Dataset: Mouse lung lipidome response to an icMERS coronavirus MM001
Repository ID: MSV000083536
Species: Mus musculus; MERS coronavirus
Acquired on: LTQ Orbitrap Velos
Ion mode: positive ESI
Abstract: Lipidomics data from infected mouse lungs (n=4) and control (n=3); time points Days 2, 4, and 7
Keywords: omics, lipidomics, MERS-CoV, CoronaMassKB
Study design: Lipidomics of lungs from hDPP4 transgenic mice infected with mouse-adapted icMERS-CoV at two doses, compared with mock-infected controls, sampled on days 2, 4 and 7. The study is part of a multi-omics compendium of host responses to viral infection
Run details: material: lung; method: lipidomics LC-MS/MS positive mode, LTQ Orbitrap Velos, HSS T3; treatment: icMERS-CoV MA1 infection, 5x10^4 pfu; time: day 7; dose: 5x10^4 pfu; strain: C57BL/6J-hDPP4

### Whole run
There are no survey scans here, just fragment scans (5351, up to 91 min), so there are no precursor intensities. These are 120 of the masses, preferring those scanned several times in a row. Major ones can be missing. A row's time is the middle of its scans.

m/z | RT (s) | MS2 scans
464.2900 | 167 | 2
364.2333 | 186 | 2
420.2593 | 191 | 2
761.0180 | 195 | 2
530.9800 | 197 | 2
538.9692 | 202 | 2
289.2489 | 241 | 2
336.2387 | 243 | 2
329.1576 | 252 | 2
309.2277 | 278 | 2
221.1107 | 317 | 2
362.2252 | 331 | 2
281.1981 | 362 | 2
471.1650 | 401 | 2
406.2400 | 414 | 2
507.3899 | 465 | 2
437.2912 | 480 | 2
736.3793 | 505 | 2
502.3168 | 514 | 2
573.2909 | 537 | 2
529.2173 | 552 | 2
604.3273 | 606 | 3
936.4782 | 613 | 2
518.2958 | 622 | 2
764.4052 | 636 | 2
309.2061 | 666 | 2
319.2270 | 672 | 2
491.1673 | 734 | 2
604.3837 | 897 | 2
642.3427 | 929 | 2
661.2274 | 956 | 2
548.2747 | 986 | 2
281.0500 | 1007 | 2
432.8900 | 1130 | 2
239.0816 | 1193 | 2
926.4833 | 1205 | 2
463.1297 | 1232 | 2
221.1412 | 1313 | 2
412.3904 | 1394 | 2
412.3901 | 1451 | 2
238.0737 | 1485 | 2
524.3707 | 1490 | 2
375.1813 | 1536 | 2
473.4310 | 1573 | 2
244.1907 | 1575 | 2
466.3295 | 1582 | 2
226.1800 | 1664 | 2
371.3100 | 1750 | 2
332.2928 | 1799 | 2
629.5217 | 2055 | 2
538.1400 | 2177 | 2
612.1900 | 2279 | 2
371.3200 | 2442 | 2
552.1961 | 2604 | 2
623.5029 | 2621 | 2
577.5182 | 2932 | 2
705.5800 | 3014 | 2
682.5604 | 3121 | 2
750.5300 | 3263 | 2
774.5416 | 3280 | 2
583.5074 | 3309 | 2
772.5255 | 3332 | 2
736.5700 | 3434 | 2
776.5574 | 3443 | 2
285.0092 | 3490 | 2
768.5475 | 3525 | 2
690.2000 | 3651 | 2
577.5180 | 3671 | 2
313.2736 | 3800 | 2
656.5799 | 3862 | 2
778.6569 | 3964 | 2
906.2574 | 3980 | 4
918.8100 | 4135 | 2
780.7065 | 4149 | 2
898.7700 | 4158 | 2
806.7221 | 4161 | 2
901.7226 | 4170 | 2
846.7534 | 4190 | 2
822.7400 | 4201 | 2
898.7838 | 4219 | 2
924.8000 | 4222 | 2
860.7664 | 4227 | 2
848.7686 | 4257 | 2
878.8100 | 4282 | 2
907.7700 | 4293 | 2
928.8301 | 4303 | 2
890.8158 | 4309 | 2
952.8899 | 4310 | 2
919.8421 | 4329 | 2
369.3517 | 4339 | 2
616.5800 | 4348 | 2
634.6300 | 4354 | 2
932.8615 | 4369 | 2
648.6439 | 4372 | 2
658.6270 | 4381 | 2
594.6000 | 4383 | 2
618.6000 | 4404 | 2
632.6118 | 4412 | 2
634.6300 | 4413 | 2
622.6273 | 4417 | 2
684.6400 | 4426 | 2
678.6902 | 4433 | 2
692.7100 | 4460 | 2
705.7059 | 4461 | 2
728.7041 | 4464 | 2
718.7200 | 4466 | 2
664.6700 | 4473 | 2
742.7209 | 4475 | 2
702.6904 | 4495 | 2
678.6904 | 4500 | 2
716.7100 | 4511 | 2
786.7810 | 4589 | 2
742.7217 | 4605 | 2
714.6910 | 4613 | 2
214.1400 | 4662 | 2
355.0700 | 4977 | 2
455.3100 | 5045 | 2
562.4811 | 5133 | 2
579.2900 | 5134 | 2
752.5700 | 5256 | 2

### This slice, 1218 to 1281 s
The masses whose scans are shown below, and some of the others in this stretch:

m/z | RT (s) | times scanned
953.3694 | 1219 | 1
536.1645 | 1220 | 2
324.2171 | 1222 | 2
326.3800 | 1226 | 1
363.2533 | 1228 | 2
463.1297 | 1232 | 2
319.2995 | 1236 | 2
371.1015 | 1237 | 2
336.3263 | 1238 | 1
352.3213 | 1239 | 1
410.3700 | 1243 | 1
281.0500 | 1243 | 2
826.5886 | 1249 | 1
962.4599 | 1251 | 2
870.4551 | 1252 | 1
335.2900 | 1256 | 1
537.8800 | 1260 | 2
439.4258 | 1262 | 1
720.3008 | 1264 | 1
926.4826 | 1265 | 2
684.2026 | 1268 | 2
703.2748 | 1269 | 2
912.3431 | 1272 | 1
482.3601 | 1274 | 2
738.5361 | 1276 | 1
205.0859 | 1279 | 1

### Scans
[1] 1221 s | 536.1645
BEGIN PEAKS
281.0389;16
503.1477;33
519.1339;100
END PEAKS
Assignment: Likely siloxane background ion. This scan alone may not settle the call. Estimated probability 0.93.

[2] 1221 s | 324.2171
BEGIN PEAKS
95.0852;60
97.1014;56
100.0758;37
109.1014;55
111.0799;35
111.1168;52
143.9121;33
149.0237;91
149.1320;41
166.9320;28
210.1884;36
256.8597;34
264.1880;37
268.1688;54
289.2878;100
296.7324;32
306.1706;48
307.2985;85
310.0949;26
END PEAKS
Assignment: Tentative composition C18H30NO4+. This spectrum alone may not be enough to confirm it.

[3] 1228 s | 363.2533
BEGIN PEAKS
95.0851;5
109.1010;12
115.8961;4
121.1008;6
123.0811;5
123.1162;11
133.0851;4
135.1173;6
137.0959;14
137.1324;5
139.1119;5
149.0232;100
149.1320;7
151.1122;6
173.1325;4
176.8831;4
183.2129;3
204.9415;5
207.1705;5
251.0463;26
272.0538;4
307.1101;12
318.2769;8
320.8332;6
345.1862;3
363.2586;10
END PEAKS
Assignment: Tentatively Diheptyl phthalate, CCCCCCCOC(=O)c1ccccc1C(=O)OCCCCCCC or a related isomer (C22H34O4, [M+H]+). Estimated probability 0.51.
Peak assignments:
- m/z 95.0851 C7H11+
- m/z 109.1010 C8H13+
- m/z 121.1008 C9H13+
- m/z 123.0811 C8H11O+
- m/z 123.1162 C9H15+
- m/z 135.1173 C10H15+
- m/z 137.0959 C9H13O+
- m/z 137.1324 C10H17+
- m/z 139.1119 C9H15O+
- m/z 149.0232 C8H5O3+
- m/z 149.1320 C11H17+
- m/z 151.1122 C10H15O+
- m/z 173.1325 C13H17+

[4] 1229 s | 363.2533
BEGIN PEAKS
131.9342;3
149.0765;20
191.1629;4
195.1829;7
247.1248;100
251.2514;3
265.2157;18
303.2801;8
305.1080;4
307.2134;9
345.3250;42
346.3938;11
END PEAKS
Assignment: Ion formula C22H35O4+; adduct and structure open. This scan alone may not settle the call. Some main peaks are unassigned, so the spectrum may be mixed.

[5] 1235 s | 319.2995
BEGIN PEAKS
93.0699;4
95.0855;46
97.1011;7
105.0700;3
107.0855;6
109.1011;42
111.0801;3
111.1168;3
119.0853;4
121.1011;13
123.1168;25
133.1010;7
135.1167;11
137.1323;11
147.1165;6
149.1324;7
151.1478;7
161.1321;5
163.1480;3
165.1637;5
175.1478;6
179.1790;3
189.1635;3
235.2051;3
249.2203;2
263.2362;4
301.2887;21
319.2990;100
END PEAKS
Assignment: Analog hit: FA 18:2 | [M+H-H2O]+ | delta +56.0626 | +C4H8. (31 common, 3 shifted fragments) Ion formula C22H39O+. Reads as C4H8 more (longer chain). Treat the relationship as a lead only.
Peak assignments:
- m/z 93.0699 C7H9+
- m/z 95.0855 C7H11+
- m/z 97.1011 C7H13+
- m/z 105.0700 C8H9+
- m/z 107.0855 C8H11+
- m/z 109.1011 C8H13+
- m/z 111.0801 C7H11O+
- m/z 111.1168 C8H15+
- m/z 119.0853 C9H11+
- m/z 121.1011 C9H13+
- m/z 123.1168 C9H15+
- m/z 133.1010 C10H13+
- m/z 135.1167 C10H15+
- m/z 137.1323 C10H17+
- m/z 147.1165 C11H15+
- m/z 149.1324 C11H17+
- m/z 151.1478 C11H19+
- m/z 161.1321 C12H17+
- m/z 163.1480 C12H19+
- m/z 165.1637 C12H21+
- m/z 175.1478 C13H19+
- m/z 179.1790 C13H23+
- m/z 189.1635 C14H21+
- m/z 263.2362 C18H31O+ (C4H8 lost)
- m/z 301.2887 C22H37+ (H2O lost)
- m/z 319.2990 C22H39O+ precursor

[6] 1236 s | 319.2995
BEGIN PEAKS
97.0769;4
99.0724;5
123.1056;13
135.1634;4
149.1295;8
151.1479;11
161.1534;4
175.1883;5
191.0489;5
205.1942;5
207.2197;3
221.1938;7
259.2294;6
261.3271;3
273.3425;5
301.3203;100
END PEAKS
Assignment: Ion formula C22H39O+; adduct and structure open. This scan alone may not settle the call. Some main peaks are unassigned, so the spectrum may be mixed.

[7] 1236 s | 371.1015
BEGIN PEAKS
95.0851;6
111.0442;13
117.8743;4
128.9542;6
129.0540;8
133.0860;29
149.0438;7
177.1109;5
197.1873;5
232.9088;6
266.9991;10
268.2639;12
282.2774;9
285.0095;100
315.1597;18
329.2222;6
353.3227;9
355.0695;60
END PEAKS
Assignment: Likely siloxane background ion. Estimated probability 0.95.

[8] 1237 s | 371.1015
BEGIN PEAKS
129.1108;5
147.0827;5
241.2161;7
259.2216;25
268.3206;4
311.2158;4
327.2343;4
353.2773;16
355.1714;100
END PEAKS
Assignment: Likely siloxane background ion. This scan alone may not settle the call. Estimated probability 0.93.

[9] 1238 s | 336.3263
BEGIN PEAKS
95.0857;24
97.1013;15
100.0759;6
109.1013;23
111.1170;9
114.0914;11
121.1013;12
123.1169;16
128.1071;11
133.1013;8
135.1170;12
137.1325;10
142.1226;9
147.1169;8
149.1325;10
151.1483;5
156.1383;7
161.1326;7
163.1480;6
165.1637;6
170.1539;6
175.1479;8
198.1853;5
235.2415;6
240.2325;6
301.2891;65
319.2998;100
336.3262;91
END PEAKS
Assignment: Tentatively the lipid FA 22:2 amide (C22H41NO, [M+H]+). Estimated probability 0.81.
Peak assignments:
- m/z 95.0857 C7H11+
- m/z 97.1013 C7H13+
- m/z 100.0759 C5H10NO+
- m/z 109.1013 C8H13+
- m/z 111.1170 C8H15+
- m/z 114.0914 C6H12NO+
- m/z 121.1013 C9H13+
- m/z 123.1169 C9H15+
- m/z 128.1071 C7H14NO+
- m/z 133.1013 C10H13+
- m/z 135.1170 C10H15+
- m/z 137.1325 C10H17+
- m/z 142.1226 C8H16NO+
- m/z 147.1169 C11H15+
- m/z 149.1325 C11H17+
- m/z 151.1483 C11H19+
- m/z 156.1383 C9H18NO+
- m/z 161.1326 C12H17+
- m/z 163.1480 C12H19+
- m/z 165.1637 C12H21+
- m/z 170.1539 C10H20NO+
- m/z 175.1479 C13H19+
- m/z 198.1853 C12H24NO+
- m/z 235.2415 C17H31+
- m/z 240.2325 C15H30NO+ (C7H12 lost)
- m/z 301.2891 C22H37+ (H2O + NH3 lost)
- m/z 319.2998 C22H39O+ (NH3 lost)
- m/z 336.3262 C22H42NO+ precursor

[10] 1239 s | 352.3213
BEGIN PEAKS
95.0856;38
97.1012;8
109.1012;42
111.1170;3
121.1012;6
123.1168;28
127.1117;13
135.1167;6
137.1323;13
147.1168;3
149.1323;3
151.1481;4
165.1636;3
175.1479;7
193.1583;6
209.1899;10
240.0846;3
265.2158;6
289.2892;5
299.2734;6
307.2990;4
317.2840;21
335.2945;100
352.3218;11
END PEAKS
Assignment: Ion formula C22H42NO2+; adduct and structure open. Estimated probability 0.99.
Peak assignments:
- m/z 95.0856 C7H11+
- m/z 97.1012 C7H13+
- m/z 109.1012 C8H13+
- m/z 121.1012 C9H13+
- m/z 123.1168 C9H15+
- m/z 127.1117 C8H15O+
- m/z 135.1167 C10H15+
- m/z 137.1323 C10H17+
- m/z 151.1481 C11H19+
- m/z 175.1479 C13H19+
- m/z 193.1583 C13H21O+
- m/z 209.1899 C14H25O+
- m/z 265.2158 C17H29O2+ (C5H13N lost)
- m/z 289.2892 C21H37+ (CH5NO2 lost)
- m/z 299.2734 C22H35+ (2 H2O + NH3 lost)
- m/z 307.2990 C21H39O+ (CH3NO lost)
- m/z 317.2840 C22H37O+ (H2O + NH3 lost)
- m/z 335.2945 C22H39O2+ (NH3 lost)
- m/z 352.3218 C22H42NO2+ precursor

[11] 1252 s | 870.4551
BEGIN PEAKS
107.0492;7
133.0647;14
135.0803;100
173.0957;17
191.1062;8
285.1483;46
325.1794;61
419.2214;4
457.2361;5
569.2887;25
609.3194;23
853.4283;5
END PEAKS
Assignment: Ion C54H64NO9+, likely [M+NH4]+ of C54H60O9; structure open. Estimated probability 0.82. Class: Benzene and substituted derivatives.
Peak assignments:
- m/z 107.0492 C7H7O+
- m/z 133.0647 C9H9O+
- m/z 135.0803 C9H11O+
- m/z 173.0957 C12H13O+
- m/z 191.1062 C12H15O2+
- m/z 285.1483 C18H21O3+
- m/z 325.1794 C21H25O3+
- m/z 457.2361 C30H33O4+
- m/z 569.2887 C36H41O6+
- m/z 609.3194 C39H45O6+
- m/z 853.4283 C54H61O9+ (NH3 lost)
Possible structures for C54H60O9 [M+NH4]+ (probability):
- CC1(C)c2ccc(cc2)OCC(O)COc2ccc(cc2)C(C)(C)c2ccc(cc2)OCC(O)COc2ccc(cc2)C(C)(C)c2ccc(cc2)OCC(O)COc2ccc1cc2 (0.16)
- CC(C)(c1ccc(O)cc1)c1ccc(OCC(O)COc2ccc(C(C)(C)c3ccc(OCC(O)COc4ccc(C(C)(C)c5ccc(OCC6CO6)cc5)cc4)cc3)cc2)cc1 (in silico) (0.06)
- C=C(C)c1ccccc1OCC(O)COc1ccc(C(C)(C)c2ccc(OCC(O)COc3ccc(C(C)(C)c4ccc(OCC(O)COc5ccccc5)cc4)cc3)cc2)cc1 (in silico) (0.03)
- something else (0.75)

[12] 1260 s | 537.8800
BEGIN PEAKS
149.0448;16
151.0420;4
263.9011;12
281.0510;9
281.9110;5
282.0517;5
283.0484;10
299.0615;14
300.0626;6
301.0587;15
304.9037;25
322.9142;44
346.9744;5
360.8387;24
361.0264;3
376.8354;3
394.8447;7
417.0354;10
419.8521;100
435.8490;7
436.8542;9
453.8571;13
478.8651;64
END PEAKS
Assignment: Likely inorganic or metal-containing ion. Estimated probability 0.80.

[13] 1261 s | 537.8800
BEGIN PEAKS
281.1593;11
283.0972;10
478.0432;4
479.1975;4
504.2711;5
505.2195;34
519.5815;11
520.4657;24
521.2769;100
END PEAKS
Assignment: Likely inorganic or metal-containing ion. This scan alone may not settle the call. Estimated probability 0.78.

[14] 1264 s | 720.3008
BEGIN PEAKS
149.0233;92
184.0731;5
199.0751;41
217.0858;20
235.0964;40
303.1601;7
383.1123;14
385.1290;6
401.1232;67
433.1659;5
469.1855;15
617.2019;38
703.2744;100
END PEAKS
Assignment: Tentative composition C39H46NO12+. Estimated probability 0.69.
Peak assignments:
- m/z 149.0233 C8H5O3+
- m/z 199.0751 C13H11O2+
- m/z 217.0858 C13H13O3+
- m/z 235.0964 C13H15O4+
- m/z 303.1601 C18H23O4+
- m/z 383.1123 C21H19O7+
- m/z 385.1290 C21H21O7+
- m/z 401.1232 C21H21O8+
- m/z 433.1659 C26H25O6+
- m/z 469.1855 C26H29O8+
- m/z 617.2019 C34H33O11+
- m/z 703.2744 C39H43O12+ (NH3 lost)

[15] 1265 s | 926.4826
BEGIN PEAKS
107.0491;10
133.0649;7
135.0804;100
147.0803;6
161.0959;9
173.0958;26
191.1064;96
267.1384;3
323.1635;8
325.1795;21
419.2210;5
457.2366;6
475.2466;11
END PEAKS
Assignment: Tentatively CC(C)(c1ccc(OCC(O)COc2ccc(C(C)(C)c3ccc(OCC4CO4)cc3)cc2)cc1)c1ccc(OCC(O)COc2ccc(C(C)(C)c3ccc(OCC4CO4)cc3)cc2)cc1 or a related isomer (C57H64O10, [M+NH4]+). Estimated probability 0.52. Class: Benzene and substituted derivatives.
Peak assignments:
- m/z 107.0491 C7H7O+
- m/z 133.0649 C9H9O+
- m/z 135.0804 C9H11O+
- m/z 147.0803 C10H11O+
- m/z 161.0959 C11H13O+
- m/z 173.0958 C12H13O+
- m/z 191.1064 C12H15O2+
- m/z 323.1635 C21H23O3+
- m/z 325.1795 C21H25O3+
- m/z 419.2210 C27H31O4+
- m/z 457.2366 C30H33O4+
- m/z 475.2466 C30H35O5+
Possible structures for C57H64O10 [M+NH4]+ (probability):
- CC(C)(c1ccc(OCC(O)COc2ccc(C(C)(C)c3ccc(OCC4CO4)cc3)cc2)cc1)c1ccc(OCC(O)COc2ccc(C(C)(C)c3ccc(OCC4CO4)cc3)cc2)cc1 (0.38)
- something else (0.62)

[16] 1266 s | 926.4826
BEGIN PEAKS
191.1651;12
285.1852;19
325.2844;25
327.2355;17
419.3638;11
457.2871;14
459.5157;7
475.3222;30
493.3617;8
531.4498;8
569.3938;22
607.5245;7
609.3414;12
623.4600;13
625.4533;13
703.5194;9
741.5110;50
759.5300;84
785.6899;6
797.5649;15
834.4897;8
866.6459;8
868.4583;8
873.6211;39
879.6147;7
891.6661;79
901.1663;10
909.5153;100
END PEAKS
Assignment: Ion formula C57H68NO10+; adduct and structure open. This scan alone may not settle the call. Some main peaks are unassigned, so the spectrum may be mixed.

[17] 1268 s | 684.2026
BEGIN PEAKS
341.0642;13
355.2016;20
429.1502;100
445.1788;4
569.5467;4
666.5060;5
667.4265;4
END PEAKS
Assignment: Likely siloxane background ion. This scan alone may not settle the call. Estimated probability 0.93.

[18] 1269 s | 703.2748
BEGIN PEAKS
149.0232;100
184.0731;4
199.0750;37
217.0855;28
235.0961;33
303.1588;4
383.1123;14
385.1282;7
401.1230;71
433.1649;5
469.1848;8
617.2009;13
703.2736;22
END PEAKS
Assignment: Tentative formulas, best first: C39H43O12+, score 0.16.

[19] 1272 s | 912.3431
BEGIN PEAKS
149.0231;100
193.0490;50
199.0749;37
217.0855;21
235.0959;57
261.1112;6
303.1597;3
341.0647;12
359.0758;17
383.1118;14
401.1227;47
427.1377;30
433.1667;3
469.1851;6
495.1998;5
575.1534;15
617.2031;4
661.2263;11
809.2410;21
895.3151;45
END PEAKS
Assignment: Ion C49H54NO16+, likely [M+NH4]+ of C49H50O16; structure open. Estimated probability 0.86.
Peak assignments:
- m/z 149.0231 C8H5O3+
- m/z 193.0490 C10H9O4+
- m/z 199.0749 C13H11O2+
- m/z 217.0855 C13H13O3+
- m/z 235.0959 C13H15O4+
- m/z 261.1112 C15H17O4+
- m/z 341.0647 C18H13O7+
- m/z 359.0758 C18H15O8+
- m/z 383.1118 C21H19O7+
- m/z 401.1227 C21H21O8+
- m/z 427.1377 C23H23O8+
- m/z 469.1851 C26H29O8+
- m/z 495.1998 C28H31O8+
- m/z 575.1534 C31H27O11+
- m/z 617.2031 C34H33O11+
- m/z 661.2263 C36H37O12+
- m/z 809.2410 C44H41O15+
- m/z 895.3151 C49H51O16+ (NH3 lost)

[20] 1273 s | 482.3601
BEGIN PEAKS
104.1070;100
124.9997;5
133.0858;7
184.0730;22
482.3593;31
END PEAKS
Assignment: Tentatively the lipid LPC O-16:0 (C24H52NO6P, [M+H]+). Estimated probability 0.67.
Peak assignments:
- m/z 104.1070 C5H14NO+
- m/z 124.9997 C2H6O4P+
- m/z 184.0730 C5H15NO4P+
- m/z 482.3593 C24H53NO6P+ precursor

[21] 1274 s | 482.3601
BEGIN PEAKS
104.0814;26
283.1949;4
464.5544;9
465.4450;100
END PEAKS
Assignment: Ion formula C24H53NO6P+; adduct and structure open. This scan alone may not settle the call. Some main peaks are unassigned, so the spectrum may be mixed.

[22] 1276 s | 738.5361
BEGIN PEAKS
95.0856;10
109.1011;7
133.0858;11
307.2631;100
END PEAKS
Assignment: Tentatively CCCCCC=CCC=CCCCCCCCC(=O)OCCOCCOCCOCCOCCOCCOCCOCCOCCOCCO or a related isomer (C38H72O12, [M+NH4]+). Estimated probability 0.69. Class: Fatty Acyls.
Peak assignments:
- m/z 95.0856 C7H11+
- m/z 109.1011 C8H13+
- m/z 133.0858 C6H13O3+
- m/z 307.2631 C20H35O2+

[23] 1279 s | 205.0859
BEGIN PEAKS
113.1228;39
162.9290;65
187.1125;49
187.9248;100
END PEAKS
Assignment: Tentative composition C12H13O3+.

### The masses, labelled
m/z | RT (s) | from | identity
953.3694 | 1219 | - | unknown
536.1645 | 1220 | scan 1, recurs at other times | probably a siloxane background ion (perhaps background, or a peak's tail)
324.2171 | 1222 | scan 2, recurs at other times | tentatively C18H30NO4+ (perhaps background, or a peak's tail)
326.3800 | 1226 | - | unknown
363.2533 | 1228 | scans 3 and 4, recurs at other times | tentatively Diheptyl phthalate or an isomer, C22H34O4 [M+H]+, usually a lab contaminant (perhaps background, or a peak's tail)
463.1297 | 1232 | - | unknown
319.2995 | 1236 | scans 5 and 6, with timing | probably [M+H-NH3]+ of the molecule that gives 336.3263 (tentatively FA 22:2 amide), usually a lab contaminant
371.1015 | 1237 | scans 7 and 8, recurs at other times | probably a siloxane background ion (perhaps background, or a peak's tail)
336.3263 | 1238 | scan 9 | tentatively FA 22:2 amide, C22H41NO [M+H]+, usually a lab contaminant
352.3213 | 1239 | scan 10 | C22H42NO2+
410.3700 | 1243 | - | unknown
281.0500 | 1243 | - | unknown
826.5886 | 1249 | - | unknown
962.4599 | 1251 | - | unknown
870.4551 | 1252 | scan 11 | probably C54H60O9 [M+NH4]+
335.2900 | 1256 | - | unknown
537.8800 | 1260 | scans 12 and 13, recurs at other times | probably an inorganic or metal-containing ion (perhaps background, or a peak's tail)
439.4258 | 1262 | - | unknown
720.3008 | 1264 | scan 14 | tentatively C39H46NO12+
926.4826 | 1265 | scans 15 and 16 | tentatively CC(C)(c1ccc(OCC(O)COc2ccc(C(C)(C)c3ccc(OCC4CO4)cc3)cc2)cc1)c1ccc(OCC(O)COc2ccc(C(C)(C)c3ccc(OCC4CO4)cc3)cc2)cc1 or an isomer, C57H64O10 [M+NH4]+, usually a lab contaminant
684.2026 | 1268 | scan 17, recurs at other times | probably a siloxane background ion (perhaps background, or a peak's tail)
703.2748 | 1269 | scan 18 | unknown
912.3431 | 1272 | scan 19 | probably C49H50O16 [M+NH4]+
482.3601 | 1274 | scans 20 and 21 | tentatively LPC O-16:0, C24H52NO6P [M+H]+
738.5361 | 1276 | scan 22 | tentatively CCCCCC=CCC=CCCCCCCCC(=O)OCCOCCOCCOCCOCCOCCOCCOCCOCCOCCO or an isomer, C38H72O12 [M+NH4]+, usually a lab contaminant
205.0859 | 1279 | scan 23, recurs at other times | tentatively C12H13O3+ (perhaps background, or a peak's tail)

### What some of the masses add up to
- At 1238 s, 2 masses probably come from one molecule, tentatively FA 22:2 amide (C22H41NO), usually a lab contaminant: 336.3263 [M+H]+ and 319.2995 [M+H-NH3]+.